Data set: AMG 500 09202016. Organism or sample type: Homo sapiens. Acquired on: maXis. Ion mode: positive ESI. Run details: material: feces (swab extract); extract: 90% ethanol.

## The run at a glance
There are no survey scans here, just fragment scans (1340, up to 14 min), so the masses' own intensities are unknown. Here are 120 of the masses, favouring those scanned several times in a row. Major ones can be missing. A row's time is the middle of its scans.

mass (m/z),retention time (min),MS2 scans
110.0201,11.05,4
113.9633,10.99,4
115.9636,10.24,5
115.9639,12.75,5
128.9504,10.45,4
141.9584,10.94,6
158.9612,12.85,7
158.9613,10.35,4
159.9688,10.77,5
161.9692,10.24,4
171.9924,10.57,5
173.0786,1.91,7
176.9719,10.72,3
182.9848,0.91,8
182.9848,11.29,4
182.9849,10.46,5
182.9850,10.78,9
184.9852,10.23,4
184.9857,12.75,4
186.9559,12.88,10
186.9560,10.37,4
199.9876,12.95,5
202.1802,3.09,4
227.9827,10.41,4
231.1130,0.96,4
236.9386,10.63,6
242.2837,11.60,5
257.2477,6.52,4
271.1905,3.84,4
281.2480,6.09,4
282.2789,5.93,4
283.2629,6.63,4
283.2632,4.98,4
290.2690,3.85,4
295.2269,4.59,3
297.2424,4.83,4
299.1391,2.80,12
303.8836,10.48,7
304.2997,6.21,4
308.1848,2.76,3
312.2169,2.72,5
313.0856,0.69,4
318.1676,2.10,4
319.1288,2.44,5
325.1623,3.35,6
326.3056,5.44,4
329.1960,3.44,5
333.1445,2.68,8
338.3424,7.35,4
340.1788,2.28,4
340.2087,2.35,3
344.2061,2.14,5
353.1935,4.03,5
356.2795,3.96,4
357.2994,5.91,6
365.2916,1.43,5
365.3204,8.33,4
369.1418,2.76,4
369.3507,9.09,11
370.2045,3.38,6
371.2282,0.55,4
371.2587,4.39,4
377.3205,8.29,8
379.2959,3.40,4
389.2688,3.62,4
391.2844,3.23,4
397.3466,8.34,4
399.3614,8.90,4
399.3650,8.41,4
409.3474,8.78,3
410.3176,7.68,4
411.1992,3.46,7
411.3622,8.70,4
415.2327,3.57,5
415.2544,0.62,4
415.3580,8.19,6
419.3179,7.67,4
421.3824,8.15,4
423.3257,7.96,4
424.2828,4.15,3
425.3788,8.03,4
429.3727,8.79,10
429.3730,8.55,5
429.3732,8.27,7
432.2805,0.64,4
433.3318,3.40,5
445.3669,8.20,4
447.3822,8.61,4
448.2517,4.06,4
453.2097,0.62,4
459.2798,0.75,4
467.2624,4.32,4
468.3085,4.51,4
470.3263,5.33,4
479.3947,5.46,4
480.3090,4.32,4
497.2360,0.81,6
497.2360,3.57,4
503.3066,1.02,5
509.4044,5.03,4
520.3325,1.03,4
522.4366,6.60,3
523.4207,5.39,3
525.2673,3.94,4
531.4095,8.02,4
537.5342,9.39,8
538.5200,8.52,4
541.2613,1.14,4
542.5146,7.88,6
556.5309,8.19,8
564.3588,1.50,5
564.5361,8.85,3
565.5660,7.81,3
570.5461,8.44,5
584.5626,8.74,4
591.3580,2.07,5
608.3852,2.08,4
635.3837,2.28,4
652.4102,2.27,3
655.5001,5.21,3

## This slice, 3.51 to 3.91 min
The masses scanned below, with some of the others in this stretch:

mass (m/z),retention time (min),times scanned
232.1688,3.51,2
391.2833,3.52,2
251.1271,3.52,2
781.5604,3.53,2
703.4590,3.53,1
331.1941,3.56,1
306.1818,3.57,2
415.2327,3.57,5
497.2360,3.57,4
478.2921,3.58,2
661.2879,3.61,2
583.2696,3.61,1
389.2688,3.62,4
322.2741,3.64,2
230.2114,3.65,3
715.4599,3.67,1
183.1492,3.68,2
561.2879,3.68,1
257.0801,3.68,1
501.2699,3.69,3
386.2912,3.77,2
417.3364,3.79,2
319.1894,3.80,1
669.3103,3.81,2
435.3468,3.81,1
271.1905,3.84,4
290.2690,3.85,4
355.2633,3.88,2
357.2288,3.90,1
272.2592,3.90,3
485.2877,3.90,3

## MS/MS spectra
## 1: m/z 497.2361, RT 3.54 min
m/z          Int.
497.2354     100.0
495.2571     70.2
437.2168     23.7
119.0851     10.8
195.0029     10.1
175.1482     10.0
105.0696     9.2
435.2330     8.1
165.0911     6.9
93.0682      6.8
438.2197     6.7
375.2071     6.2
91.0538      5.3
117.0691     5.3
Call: Tentative composition C25H37O10+. A better scan would help confirm this.

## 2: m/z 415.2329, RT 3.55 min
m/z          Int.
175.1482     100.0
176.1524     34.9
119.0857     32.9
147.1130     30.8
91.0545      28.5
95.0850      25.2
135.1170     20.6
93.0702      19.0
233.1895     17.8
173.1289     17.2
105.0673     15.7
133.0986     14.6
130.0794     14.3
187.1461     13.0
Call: Tentative composition C21H35O8+. Estimated probability 0.77.
Assigned peaks:
- 233.1895 = C16H25O+
- 175.1482 = C13H19+
- 135.1170 = C10H15+
- 119.0857 = C9H11+
- 95.0850 = C7H11+
- 93.0702 = C7H9+
- 91.0545 = C7H7+

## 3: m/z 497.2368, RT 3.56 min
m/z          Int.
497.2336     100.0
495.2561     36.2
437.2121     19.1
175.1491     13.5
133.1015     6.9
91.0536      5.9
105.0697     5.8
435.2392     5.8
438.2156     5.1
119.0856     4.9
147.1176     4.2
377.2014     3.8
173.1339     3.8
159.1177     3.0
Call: Fragments with one fitting formula: 133.1015 C10H13+, 119.0856 C9H11+, 105.0697 C8H9+, 91.0536 C7H7+. Often a marker: 91.0536 (benzyl or tropylium); isomers are possible.

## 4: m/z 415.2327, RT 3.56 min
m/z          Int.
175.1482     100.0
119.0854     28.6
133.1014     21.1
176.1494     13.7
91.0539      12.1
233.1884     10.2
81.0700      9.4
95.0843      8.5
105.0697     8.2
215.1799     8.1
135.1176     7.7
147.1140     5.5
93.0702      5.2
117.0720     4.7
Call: Ion C21H35O8+, likely [M+H]+ of C21H34O8; structure open. Estimated probability 0.87.
Ranked candidates for C21H34O8 [M+H]+:
- CC(=O)OC(C)C=CC1=C(C)CC(OC2OC(CO)C(O)C(O)C2O)CC1(C)C (in silico): 0.11
- not listed: 0.89
Assigned peaks:
- 233.1884 = C16H25O+
- 215.1799 = C16H23+
- 175.1482 = C13H19+
- 133.1014 = C10H13+
- 119.0854 = C9H11+
- 105.0697 = C8H9+
- 93.0702 = C7H9+
- 91.0539 = C7H7+
- 81.0700 = C6H9+

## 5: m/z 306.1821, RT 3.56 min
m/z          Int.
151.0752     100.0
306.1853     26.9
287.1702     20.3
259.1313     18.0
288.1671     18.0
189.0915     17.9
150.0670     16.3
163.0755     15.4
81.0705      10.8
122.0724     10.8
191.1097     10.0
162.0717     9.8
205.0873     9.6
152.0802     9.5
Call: Tentative composition C16H24N3O3+. A better scan would help confirm this. Estimated probability 0.71.
Assigned peaks:
- 189.0915 = C12H13O2+
- 163.0755 = C10H11O2+
- 151.0752 = C9H11O2+
- 150.0670 = C9H10O2+•
- 122.0724 = C8H10O+•
- 81.0705 = C6H9+

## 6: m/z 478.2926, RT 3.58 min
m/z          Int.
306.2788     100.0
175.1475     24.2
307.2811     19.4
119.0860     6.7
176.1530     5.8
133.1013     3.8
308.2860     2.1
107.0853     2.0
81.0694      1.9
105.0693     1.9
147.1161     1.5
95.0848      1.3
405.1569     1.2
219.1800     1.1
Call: Tentatively GP-NAE 18:2, CCCCCC=CCC=CCCCCCCCC(=O)NCCOP(=O)(O)OCC(O)CO or a related isomer (C23H44NO7P, [M+H]+). Estimated probability 0.64.
Assigned peaks:
- 306.2788 = C20H36NO+
- 175.1475 = C13H19+
- 119.0860 = C9H11+

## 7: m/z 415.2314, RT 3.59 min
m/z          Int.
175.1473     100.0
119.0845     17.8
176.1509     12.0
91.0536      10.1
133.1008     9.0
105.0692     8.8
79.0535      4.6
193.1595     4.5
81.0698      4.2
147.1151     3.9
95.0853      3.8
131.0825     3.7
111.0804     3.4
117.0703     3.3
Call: Ion C21H35O8+, likely [M+H]+ of C21H34O8; structure open. Estimated probability 0.89.
Ranked candidates for C21H34O8 [M+H]+:
- CC(=O)OC(C)C=CC1=C(C)CC(OC2OC(CO)C(O)C(O)C2O)CC1(C)C (in silico): 0.11
- not listed: 0.89
Assigned peaks:
- 175.1473 = C13H19+
- 133.1008 = C10H13+
- 119.0845 = C9H11+
- 105.0692 = C8H9+
- 91.0536 = C7H7+
- 81.0698 = C6H9+
- 79.0535 = C6H7+

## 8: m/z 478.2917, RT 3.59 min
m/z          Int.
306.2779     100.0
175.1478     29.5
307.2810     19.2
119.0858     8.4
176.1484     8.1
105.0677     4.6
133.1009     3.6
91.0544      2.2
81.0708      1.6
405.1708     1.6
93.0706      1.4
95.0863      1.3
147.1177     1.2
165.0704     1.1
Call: Tentatively GP-NAE 18:2, CCCCCC=CCC=CCCCCCCCC(=O)NCCOP(=O)(O)OCC(O)CO or a related isomer (C23H44NO7P, [M+H]+). Estimated probability 0.63.
Assigned peaks:
- 306.2779 = C20H36NO+
- 175.1478 = C13H19+
- 119.0858 = C9H11+

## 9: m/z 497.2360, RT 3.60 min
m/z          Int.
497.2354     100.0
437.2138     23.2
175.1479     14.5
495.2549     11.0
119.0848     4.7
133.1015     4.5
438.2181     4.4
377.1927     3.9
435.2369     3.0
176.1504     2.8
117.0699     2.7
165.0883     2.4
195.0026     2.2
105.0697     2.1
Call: Tentative composition C23H38NaO10+. Estimated probability 0.68.
Assigned peaks:
- 497.2354 = C23H38NaO10+ precursor
- 437.2138 = C21H34NaO8+
- 377.1927 = C19H30NaO6+
- 175.1479 = C13H19+
- 165.0883 = C8H14NaO2+
- 133.1015 = C10H13+
- 119.0848 = C9H11+
- 117.0699 = C9H9+
- 105.0697 = C8H9+

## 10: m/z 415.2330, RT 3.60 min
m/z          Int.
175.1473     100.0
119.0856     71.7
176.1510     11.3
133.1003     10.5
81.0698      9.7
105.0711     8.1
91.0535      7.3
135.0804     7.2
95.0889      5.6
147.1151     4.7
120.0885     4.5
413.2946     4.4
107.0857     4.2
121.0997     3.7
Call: Ion C21H35O8+, likely [M+H]+ of C21H34O8; structure open. Estimated probability 0.89.
Ranked candidates for C21H34O8 [M+H]+:
- CC(=O)OC(C)C=CC1=C(C)CC(OC2OC(CO)C(O)C(O)C2O)CC1(C)C (in silico): 0.11
- not listed: 0.89
Assigned peaks:
- 175.1473 = C13H19+
- 135.0804 = C9H11O+
- 133.1003 = C10H13+
- 119.0856 = C9H11+
- 107.0857 = C8H11+
- 91.0535 = C7H7+
- 81.0698 = C6H9+

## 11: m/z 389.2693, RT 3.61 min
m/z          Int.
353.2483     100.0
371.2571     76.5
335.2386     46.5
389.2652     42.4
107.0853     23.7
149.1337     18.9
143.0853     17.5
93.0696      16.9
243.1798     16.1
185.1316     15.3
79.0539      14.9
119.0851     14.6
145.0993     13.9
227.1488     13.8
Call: Composition C24H37O4+; not identified further. Estimated probability 0.99.
Assigned peaks:
- 389.2652 = C24H37O4+ precursor
- 371.2571 = C24H35O3+
- 353.2483 = C24H33O2+
- 185.1316 = C14H17+
- 143.0853 = C11H11+
- 119.0851 = C9H11+
- 107.0853 = C8H11+
- 93.0696 = C7H9+
- 79.0539 = C6H7+

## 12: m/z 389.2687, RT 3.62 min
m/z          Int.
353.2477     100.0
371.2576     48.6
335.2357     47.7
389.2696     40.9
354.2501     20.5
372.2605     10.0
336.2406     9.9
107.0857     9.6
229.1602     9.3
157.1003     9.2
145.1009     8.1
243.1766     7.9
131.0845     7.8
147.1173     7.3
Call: Composition C24H37O4+; not identified further. Estimated probability 1.00.
Assigned peaks:
- 389.2696 = C24H37O4+ precursor
- 371.2576 = C24H35O3+
- 353.2477 = C24H33O2+
- 335.2357 = C24H31O+
- 157.1003 = C12H13+
- 147.1173 = C11H15+
- 145.1009 = C11H13+
- 131.0845 = C10H11+
- 107.0857 = C8H11+

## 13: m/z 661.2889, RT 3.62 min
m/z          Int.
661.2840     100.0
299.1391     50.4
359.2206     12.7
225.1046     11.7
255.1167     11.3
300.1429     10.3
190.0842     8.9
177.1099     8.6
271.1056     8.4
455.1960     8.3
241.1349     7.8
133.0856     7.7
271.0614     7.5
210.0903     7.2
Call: Fragments with one fitting formula: 133.0856 C6H13O3+. Often a marker: 133.0856 (polyethylene glycol unit); isomers are possible.

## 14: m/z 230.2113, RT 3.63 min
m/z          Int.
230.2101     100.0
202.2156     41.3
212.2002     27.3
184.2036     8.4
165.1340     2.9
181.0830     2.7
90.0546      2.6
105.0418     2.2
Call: Ion C13H28NO2+, likely [M+H]+ of C13H27NO2; structure open. Estimated probability 0.97.
Assigned peaks:
- 230.2101 = C13H28NO2+ precursor
- 212.2002 = C13H26NO+
- 202.2156 = C12H28NO+
- 90.0546 = C3H8NO2+

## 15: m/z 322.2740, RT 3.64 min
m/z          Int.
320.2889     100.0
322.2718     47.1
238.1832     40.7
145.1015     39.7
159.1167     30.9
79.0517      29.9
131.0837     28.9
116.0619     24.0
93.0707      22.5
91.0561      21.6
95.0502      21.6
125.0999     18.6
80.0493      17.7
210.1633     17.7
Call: Composition C20H36NO2+; not identified further. Much of the strong signal is not assigned to this ion.

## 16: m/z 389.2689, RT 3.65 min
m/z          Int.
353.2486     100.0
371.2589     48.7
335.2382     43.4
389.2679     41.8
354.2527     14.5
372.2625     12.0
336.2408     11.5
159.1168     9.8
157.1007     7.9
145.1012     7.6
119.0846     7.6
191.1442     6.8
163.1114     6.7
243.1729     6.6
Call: Composition C24H37O4+; not identified further. Estimated probability 1.00. Likely class: Steroids and steroid derivatives.
Assigned peaks:
- 389.2679 = C24H37O4+ precursor
- 371.2589 = C24H35O3+
- 353.2486 = C24H33O2+
- 243.1729 = C17H23O+
- 163.1114 = C11H15O+
- 159.1168 = C12H15+
- 157.1007 = C12H13+
- 145.1012 = C11H13+
- 119.0846 = C9H11+

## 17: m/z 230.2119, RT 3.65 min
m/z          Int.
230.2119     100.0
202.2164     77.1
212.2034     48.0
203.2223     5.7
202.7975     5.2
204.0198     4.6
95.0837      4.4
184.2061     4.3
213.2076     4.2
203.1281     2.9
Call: Ion C13H28NO2+, likely [M+H]+ of C13H27NO2; structure open. A better scan would help confirm this. Estimated probability 0.82.
Assigned peaks:
- 230.2119 = C13H28NO2+ precursor
- 202.2164 = C12H28NO+
- 184.2061 = C12H26N+

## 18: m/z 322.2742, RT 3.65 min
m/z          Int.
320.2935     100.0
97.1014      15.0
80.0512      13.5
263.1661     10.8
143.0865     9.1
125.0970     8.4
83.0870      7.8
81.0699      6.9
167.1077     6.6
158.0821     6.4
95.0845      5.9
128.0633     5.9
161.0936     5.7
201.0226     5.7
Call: Tentative composition C20H36NO2+. Much of the strong signal is not assigned to this ion.

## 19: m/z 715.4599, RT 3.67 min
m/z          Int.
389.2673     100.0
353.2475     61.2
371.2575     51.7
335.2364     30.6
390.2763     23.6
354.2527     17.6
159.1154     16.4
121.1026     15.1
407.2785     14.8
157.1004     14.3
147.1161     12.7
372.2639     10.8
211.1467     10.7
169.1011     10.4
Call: Fragments with one fitting formula: 169.1011 C13H13+, 157.1004 C12H13+, 147.1161 C11H15+.

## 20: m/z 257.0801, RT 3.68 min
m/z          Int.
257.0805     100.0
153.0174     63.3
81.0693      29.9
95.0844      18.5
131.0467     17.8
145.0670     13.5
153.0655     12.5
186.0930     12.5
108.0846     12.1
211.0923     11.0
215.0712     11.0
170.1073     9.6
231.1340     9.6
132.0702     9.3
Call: Tentatively Pinocembrin, O=C1CC(c2ccccc2)Oc2cc(O)cc(O)c21 or a related isomer (C15H12O4, [M+H]+).

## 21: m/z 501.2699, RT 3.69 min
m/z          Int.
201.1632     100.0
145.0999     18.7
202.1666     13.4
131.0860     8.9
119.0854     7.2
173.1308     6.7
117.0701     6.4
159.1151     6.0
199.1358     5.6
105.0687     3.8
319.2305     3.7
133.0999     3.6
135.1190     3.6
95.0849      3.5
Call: Ion C25H41O10+, likely [M+H]+ of C25H40O10; structure open. Estimated probability 0.80.
Assigned peaks:
- 201.1632 = C15H21+
- 145.0999 = C11H13+
- 131.0860 = C10H11+
- 119.0854 = C9H11+
- 117.0701 = C9H9+

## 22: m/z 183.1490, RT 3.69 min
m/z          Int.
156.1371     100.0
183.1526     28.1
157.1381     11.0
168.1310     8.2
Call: Ion C10H19N2O+, likely [M+H]+ of C10H18N2O; structure open. Estimated probability 0.88.
Assigned peaks:
- 156.1371 = C9H18NO+

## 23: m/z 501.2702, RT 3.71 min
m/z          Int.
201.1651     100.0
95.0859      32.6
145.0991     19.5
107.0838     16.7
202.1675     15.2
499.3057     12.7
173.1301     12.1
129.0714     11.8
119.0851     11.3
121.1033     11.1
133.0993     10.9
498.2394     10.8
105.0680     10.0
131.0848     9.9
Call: Tentative composition C25H41O10+. A better scan would help confirm this.

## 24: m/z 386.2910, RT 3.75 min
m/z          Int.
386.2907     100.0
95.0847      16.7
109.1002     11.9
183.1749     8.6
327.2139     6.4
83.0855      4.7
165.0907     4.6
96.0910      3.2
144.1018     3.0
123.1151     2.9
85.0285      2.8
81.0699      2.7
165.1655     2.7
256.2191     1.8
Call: Ion C21H40NO5+, likely [M+H]+ of C21H39NO5; structure open. Estimated probability 0.79.
Assigned peaks:
- 386.2907 = C21H40NO5+ precursor
- 256.2191 = C19H28+•
- 183.1749 = C12H23O+
- 165.0907 = C10H13O2+
- 144.1018 = C7H14NO2+
- 109.1002 = C8H13+
- 95.0847 = C7H11+
- 85.0285 = C4H5O2+
- 83.0855 = C6H11+
- 81.0699 = C6H9+

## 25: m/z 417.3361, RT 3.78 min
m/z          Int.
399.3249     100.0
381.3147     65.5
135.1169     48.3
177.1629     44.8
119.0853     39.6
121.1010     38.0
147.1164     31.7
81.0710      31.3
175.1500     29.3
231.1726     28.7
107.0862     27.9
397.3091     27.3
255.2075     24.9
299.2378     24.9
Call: Composition C27H45O3+; not identified further. Estimated probability 1.00. Likely class: Steroids and steroid derivatives.
Ranked candidates for C27H44O3 [M+H]+:
- Secalciferol, C=C1CCC(O)CC1=CC=C1CCCC2(C)C1CCC2C(C)CCC(O)C(C)(C)O: 0.25
- epoxy-7alpha-hydroxycholesterol, CC(CCC1OC1(C)C)C1CCC2C3C(O)C=C4CC(O)CCC4(C)C3CCC12C: 0.20
- Calcitriol, C=C1C(=CC=C2CCCC3(C)C2CCC3C(C)CCCC(C)(C)O)CC(O)CC1O: 0.19
- Tacalcitol, C=C1C(=CC=C2CCCC3(C)C2CCC3C(C)CCC(O)C(C)C)CC(O)CC1O: 0.07
- not listed: 0.29
Assigned peaks:
- 399.3249 = C27H43O2+
- 381.3147 = C27H41O+
- 299.2378 = C21H31O+
- 231.1726 = C16H23O+
- 177.1629 = C13H21+
- 147.1164 = C11H15+
- 135.1169 = C10H15+
- 121.1010 = C9H13+
- 119.0853 = C9H11+
- 107.0862 = C8H11+

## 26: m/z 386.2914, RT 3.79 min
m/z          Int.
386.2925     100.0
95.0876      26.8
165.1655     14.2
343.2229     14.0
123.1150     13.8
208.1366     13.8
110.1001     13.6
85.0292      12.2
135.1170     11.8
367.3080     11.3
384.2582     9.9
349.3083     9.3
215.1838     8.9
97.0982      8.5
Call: Fragments with one fitting formula: 135.1170 C10H15+.

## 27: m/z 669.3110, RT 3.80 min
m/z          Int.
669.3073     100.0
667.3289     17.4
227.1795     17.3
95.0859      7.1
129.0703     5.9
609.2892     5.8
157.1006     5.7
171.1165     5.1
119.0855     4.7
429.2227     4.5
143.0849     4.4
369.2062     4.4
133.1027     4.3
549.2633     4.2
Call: Tentative composition C31H50NaO14+. A better scan would help confirm this. Estimated probability 0.67.
Assigned peaks:
- 669.3073 = C31H50NaO14+ precursor
- 549.2633 = C27H42NaO10+
- 429.2227 = C23H34NaO6+
- 227.1795 = C17H23+
- 171.1165 = C13H15+
- 157.1006 = C12H13+
- 143.0849 = C11H11+
- 129.0703 = C10H9+
- 119.0855 = C9H11+
- 95.0859 = C7H11+

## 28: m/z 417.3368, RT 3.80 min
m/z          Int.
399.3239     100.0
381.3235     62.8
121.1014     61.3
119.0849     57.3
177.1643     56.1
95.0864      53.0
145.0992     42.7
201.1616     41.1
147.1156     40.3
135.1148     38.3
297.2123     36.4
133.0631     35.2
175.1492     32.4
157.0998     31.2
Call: Composition C27H45O3+; not identified further.

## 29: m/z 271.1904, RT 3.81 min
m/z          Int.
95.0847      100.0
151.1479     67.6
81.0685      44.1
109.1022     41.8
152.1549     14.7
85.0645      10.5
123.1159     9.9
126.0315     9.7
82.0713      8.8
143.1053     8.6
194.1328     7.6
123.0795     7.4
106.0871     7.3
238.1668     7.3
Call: Ion C15H27O4+, likely [M+H]+ of C15H26O4; structure open. A better scan would help confirm this. Estimated probability 0.84.
Assigned peaks:
- 151.1479 = C11H19+
- 123.1159 = C9H15+
- 123.0795 = C8H11O+
- 95.0847 = C7H11+
- 85.0645 = C5H9O+

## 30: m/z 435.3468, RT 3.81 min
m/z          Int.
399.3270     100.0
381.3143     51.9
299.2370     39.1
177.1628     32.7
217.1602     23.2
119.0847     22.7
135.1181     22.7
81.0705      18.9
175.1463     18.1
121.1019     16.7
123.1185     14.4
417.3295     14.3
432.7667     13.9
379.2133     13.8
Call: Composition C27H47O4+; not identified further.

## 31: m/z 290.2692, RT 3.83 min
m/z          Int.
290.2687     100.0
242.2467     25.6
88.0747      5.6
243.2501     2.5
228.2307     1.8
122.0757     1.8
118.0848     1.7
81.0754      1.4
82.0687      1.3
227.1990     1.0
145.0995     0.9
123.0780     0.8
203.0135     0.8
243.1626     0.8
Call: Composition C16H36NO3+; not identified further. A better scan would help confirm this. Estimated probability 0.94.
Assigned peaks:
- 290.2687 = C16H36NO3+ precursor
- 242.2467 = C15H32NO+
- 228.2307 = C14H30NO+
- 88.0747 = C4H10NO+

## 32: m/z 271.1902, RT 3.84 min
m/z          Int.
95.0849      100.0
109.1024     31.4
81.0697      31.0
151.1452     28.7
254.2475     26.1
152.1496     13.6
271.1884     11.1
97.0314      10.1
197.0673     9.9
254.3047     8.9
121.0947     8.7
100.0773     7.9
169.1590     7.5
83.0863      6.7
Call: Ion C15H27O4+, likely [M+H]+ of C15H26O4; structure open. A better scan would help confirm this. Estimated probability 0.84.
Assigned peaks:
- 271.1884 = C15H27O4+ precursor
- 169.1590 = C11H21O+
- 95.0849 = C7H11+
- 83.0863 = C6H11+
- 81.0697 = C6H9+

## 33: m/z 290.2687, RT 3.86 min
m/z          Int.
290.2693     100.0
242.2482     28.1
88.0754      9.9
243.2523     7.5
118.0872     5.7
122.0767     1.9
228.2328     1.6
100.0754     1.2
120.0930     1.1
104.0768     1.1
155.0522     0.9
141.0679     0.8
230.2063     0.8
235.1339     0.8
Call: Composition C16H36NO3+; not identified further. A better scan would help confirm this. Estimated probability 0.95.
Assigned peaks:
- 290.2693 = C16H36NO3+ precursor
- 242.2482 = C15H32NO+
- 228.2328 = C14H30NO+
- 100.0754 = C5H10NO+
- 88.0754 = C4H10NO+

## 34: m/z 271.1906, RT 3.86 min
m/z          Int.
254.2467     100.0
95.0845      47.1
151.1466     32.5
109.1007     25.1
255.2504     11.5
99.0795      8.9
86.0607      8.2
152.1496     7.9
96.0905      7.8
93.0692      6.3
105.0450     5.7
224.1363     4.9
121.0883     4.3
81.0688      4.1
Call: Composition C15H27O4+; not identified further. A better scan would help confirm this. Much of the strong signal is not assigned to this ion.

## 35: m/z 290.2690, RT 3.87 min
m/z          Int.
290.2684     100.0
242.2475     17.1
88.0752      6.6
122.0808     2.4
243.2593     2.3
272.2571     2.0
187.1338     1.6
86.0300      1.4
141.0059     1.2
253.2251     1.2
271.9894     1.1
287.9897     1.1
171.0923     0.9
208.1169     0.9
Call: Tentative composition C16H36NO3+. A better scan would help confirm this. Estimated probability 0.83.
Assigned peaks:
- 290.2684 = C16H36NO3+ precursor
- 272.2571 = C16H34NO2+
- 242.2475 = C15H32NO+
- 122.0808 = C4H12NO3+
- 88.0752 = C4H10NO+

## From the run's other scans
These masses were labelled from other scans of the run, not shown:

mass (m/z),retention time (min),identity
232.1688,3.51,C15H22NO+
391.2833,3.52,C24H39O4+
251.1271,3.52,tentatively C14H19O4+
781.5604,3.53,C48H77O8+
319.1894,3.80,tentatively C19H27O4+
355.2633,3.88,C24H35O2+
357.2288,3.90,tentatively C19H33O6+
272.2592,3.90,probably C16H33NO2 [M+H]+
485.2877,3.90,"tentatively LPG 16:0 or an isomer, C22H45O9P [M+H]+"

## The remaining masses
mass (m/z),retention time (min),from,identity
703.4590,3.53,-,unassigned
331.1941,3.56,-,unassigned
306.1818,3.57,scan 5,tentatively C16H24N3O3+
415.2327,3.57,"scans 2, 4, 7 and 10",probably C21H34O8 [M+H]+
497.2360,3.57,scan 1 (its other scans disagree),tentatively C25H37O10+
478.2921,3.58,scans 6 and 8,"tentatively GP-NAE 18:2 or an isomer, C23H44NO7P [M+H]+"
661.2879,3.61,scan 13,unassigned
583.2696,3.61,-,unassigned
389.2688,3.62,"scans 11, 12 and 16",C24H37O4+
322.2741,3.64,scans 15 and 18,probably C20H36NO2+ (the spectrum may be mixed)
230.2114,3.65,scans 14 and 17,probably C13H27NO2 [M+H]+
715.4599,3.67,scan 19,unassigned
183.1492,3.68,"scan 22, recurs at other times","probably C10H18N2O [M+H]+ (perhaps background, or a peak's tail)"
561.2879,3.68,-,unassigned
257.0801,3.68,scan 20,"tentatively Pinocembrin or an isomer, C15H12O4 [M+H]+"
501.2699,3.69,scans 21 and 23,probably C25H40O10 [M+H]+
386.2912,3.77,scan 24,probably C21H39NO5 [M+H]+
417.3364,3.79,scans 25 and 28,C27H45O3+
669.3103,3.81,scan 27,tentatively C31H50NaO14+
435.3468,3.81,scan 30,probably C27H47O4+
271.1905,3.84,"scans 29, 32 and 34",probably C15H26O4 [M+H]+
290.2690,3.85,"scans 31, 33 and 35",probably C16H36NO3+